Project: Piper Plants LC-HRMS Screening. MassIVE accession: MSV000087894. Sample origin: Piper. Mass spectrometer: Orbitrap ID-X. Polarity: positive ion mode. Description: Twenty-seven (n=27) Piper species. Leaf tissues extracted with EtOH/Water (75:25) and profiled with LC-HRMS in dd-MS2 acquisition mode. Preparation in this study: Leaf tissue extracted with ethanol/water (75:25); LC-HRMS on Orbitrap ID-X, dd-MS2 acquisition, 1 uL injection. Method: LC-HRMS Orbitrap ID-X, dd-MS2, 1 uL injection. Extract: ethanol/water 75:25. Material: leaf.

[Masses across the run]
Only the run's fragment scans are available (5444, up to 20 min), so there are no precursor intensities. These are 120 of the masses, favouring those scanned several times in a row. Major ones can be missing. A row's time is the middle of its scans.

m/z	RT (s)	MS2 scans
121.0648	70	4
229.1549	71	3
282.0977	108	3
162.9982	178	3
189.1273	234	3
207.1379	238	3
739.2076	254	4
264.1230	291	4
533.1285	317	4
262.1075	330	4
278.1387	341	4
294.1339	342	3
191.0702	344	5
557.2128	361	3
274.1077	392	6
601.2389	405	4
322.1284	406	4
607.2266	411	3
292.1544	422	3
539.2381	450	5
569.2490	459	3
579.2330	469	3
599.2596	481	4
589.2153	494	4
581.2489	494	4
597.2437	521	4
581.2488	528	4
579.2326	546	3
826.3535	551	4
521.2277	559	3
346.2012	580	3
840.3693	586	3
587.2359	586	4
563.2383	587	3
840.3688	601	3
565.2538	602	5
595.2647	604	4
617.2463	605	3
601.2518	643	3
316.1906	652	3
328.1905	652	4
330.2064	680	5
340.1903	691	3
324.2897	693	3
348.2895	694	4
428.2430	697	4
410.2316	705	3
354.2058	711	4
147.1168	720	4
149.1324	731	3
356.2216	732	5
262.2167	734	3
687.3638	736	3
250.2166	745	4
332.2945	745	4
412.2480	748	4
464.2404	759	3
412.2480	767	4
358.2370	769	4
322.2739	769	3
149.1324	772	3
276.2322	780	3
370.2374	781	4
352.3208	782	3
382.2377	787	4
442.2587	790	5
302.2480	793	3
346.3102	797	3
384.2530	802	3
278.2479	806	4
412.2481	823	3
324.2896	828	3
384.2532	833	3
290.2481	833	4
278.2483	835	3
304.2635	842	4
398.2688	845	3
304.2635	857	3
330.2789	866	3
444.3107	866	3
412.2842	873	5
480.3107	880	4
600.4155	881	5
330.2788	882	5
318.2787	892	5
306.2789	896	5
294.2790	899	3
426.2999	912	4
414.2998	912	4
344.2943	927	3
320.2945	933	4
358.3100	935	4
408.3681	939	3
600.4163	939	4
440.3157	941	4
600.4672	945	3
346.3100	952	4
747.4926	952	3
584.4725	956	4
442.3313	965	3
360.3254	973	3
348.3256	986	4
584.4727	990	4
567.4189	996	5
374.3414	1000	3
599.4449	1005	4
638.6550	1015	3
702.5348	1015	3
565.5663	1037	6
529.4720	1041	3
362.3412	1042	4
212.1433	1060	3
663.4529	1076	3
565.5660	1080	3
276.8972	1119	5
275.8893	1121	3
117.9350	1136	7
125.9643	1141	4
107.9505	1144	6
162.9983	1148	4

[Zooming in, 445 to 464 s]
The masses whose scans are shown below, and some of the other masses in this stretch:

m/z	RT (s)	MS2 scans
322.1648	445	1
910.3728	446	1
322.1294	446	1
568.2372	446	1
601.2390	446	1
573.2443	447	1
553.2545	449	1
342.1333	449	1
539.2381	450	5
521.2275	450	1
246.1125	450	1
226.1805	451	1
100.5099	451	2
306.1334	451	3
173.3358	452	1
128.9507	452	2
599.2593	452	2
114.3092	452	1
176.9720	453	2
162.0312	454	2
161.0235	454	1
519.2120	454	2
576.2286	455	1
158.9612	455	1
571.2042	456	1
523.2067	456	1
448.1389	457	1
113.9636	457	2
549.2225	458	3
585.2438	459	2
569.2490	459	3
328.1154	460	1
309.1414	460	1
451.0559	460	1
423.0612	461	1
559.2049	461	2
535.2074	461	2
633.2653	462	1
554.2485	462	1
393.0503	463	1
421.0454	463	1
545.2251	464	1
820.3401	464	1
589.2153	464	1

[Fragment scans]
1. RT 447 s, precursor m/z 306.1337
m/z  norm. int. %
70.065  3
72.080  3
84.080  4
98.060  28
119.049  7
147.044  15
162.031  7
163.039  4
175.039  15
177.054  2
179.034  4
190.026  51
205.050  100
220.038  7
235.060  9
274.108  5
Composition C16H20NO5+; not identified further.
Peaks:
  84.080 = C5H10N+
  98.060 = C5H8NO+
  119.049 = C8H7O+
  147.044 = C9H7O2+
  163.039 = C9H7O3+
  175.039 = C10H7O3+
  190.026 = C10H6O4+•
  205.050 = C11H9O4+
  235.060 = C12H11O5+

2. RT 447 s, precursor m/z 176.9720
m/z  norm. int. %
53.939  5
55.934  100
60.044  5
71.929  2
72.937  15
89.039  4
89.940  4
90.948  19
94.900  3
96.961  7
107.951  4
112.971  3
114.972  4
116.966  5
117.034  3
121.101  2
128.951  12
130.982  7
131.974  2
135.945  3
Likely inorganic or metal-containing ion.

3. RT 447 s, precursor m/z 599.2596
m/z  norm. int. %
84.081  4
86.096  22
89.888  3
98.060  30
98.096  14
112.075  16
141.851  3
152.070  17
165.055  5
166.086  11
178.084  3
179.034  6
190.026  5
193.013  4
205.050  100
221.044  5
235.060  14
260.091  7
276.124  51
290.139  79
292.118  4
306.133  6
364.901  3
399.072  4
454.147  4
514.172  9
Low-mass fragments fit 166.086 C9H12NO2+, 152.070 C8H10NO2+, 112.075 C6H10NO+, 98.096 C6H12N+, 98.060 C5H8NO+, 86.096 C5H12N+. Often a marker: 86.096 (leucine or isoleucine immonium); isomers are possible.

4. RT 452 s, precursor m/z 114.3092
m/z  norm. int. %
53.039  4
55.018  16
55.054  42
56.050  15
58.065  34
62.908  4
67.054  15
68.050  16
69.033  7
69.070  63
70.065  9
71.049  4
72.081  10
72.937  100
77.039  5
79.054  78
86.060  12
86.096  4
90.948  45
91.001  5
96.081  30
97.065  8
Not annotated.

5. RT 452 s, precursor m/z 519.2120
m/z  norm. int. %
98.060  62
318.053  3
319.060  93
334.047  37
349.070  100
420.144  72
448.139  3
Composition C29H31N2O7+; not identified further. This ion alone may not settle the call.
Peaks:
  98.060 = C5H8NO+
  319.060 = C19H11O5+
  334.047 = C19H10O6+•
  349.070 = C20H13O6+
  420.144 = C24H22NO6+

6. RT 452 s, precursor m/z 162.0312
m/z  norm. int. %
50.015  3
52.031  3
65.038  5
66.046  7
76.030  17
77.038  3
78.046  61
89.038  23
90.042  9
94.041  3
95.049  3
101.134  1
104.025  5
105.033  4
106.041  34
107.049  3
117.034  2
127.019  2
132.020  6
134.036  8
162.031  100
Neutral losses: CO to 134.036, CH2O to 132.020, C3H2O3 to 76.030. Low-mass fragments fit 89.038 C7H5+, 65.038 C5H5+.

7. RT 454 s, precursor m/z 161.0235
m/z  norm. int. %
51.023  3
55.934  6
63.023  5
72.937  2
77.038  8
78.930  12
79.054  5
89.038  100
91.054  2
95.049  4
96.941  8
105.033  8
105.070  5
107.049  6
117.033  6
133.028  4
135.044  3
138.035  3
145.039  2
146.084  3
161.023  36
Best ion formula, uncertain: C9H5O3+.
Peaks:
  63.023 = C5H3+
  77.038 = C6H5+
  89.038 = C7H5+
  105.033 = C7H5O+
  117.033 = C8H5O+
  161.023 = C9H5O3+ (precursor)

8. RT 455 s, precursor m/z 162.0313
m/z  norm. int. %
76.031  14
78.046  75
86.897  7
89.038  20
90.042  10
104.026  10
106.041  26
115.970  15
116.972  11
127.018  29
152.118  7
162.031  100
Neutral losses: C3H2O3 to 76.031. Low-mass fragments fit 89.038 C7H5+.

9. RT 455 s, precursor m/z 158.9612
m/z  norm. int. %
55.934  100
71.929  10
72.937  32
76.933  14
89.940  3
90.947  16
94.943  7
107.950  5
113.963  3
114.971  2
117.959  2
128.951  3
Likely inorganic or metal-containing ion.

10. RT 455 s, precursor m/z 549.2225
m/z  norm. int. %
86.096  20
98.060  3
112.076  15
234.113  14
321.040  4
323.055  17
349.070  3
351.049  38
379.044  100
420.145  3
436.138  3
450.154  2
Formula candidates: C30H33N2O8+, score 0.27. Low-mass fragments fit 112.076 C6H10NO+, 86.096 C5H12N+. Often a marker: 86.096 (leucine or isoleucine immonium); isomers are possible.

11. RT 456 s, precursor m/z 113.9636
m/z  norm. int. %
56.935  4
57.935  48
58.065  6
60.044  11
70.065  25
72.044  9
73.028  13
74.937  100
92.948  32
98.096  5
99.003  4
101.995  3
Likely inorganic or metal-containing ion.

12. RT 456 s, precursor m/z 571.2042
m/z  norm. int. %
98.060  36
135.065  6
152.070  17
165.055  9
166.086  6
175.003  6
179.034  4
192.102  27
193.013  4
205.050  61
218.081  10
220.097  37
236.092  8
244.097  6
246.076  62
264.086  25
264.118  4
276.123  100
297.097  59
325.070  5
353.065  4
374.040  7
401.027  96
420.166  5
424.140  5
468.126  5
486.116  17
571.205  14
Low-mass fragments fit 166.086 C9H12NO2+, 152.070 C8H10NO2+, 135.065 C5H11O4+, 98.060 C5H8NO+.

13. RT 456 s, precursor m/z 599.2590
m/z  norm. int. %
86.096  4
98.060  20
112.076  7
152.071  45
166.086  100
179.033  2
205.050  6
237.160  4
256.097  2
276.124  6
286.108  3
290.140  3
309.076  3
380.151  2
Low-mass fragments fit 166.086 C9H12NO2+, 152.071 C8H10NO2+, 112.076 C6H10NO+, 98.060 C5H8NO+.

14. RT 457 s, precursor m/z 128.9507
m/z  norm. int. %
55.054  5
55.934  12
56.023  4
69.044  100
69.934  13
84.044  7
Best ion formula, uncertain: C2H3Cl2O2+. This spectrum alone may not be enough to confirm it. Some main peaks are unassigned, so the spectrum may be mixed.

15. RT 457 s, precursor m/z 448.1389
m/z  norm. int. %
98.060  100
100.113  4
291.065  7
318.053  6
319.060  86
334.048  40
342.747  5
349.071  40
Formula candidates: C25H22NO7+, score 0.81. Assuming C25H22NO7+: peaks explained: 349.071 C20H13O6+, 319.060 C19H11O5+, 291.065 C18H11O4+, 98.060 C5H8NO+.

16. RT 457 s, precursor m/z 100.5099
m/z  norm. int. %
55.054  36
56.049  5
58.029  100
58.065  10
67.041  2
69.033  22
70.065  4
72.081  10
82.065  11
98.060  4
Unassigned.

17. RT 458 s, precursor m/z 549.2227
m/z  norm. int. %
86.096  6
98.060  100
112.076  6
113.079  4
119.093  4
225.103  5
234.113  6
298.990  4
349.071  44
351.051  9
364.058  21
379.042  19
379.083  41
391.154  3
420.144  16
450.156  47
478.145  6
Low-mass fragments fit 112.076 C6H10NO+, 98.060 C5H8NO+, 86.096 C5H12N+.

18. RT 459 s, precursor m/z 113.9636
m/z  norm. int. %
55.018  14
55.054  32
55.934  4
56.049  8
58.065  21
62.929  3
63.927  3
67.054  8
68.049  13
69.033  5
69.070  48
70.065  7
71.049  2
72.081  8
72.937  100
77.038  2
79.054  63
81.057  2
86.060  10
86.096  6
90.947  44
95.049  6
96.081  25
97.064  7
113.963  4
Reads as iron adduct ion (FeC2H4NO+). This scan alone may not settle the call.

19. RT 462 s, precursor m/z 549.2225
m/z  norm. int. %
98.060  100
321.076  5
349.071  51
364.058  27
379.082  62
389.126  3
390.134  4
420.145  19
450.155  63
Formula candidates: C30H33N2O8+, score 0.25. Low-mass fragments fit 98.060 C5H8NO+.

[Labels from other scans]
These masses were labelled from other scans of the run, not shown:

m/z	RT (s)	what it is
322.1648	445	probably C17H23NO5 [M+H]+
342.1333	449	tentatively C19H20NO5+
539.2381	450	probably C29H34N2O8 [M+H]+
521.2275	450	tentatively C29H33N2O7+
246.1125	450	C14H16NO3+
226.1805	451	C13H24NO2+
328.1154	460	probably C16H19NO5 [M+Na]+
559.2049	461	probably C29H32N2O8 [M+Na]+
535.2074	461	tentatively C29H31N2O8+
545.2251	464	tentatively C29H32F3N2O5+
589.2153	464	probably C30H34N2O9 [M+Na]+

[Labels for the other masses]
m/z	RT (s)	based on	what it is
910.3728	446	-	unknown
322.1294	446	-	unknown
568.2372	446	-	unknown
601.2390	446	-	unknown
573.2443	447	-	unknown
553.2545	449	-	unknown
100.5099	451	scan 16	unknown
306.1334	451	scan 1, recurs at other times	C16H20NO5+ (perhaps background, or a peak's tail)
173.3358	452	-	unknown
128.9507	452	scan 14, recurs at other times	tentatively C2H3Cl2O2+ (the spectrum may be mixed) (perhaps background, or a peak's tail)
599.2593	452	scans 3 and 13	unknown
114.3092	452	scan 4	unknown
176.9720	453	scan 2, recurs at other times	probably an inorganic or metal-containing ion (perhaps background, or a peak's tail)
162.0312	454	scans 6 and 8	unknown
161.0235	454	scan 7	tentatively C9H5O3+
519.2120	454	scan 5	probably C29H31N2O7+
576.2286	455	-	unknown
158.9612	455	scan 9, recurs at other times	probably an inorganic or metal-containing ion (perhaps background, or a peak's tail)
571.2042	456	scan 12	unknown
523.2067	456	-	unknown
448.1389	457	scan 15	unknown
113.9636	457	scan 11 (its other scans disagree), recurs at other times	probably an inorganic or metal-containing ion (perhaps background, or a peak's tail)
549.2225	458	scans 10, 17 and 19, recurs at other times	unknown (perhaps background, or a peak's tail)
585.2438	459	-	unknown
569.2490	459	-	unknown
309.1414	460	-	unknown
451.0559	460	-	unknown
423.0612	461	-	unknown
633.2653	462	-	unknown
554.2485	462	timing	probably [M+NH4]+ of the molecule that gives 559.2049 (C29H32N2O8)
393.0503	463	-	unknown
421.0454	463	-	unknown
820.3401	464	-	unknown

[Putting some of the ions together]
- At 461 s, 2 masses probably come from one molecule, C29H32N2O8: 559.2049 [M+Na]+ and 554.2485 [M+NH4]+.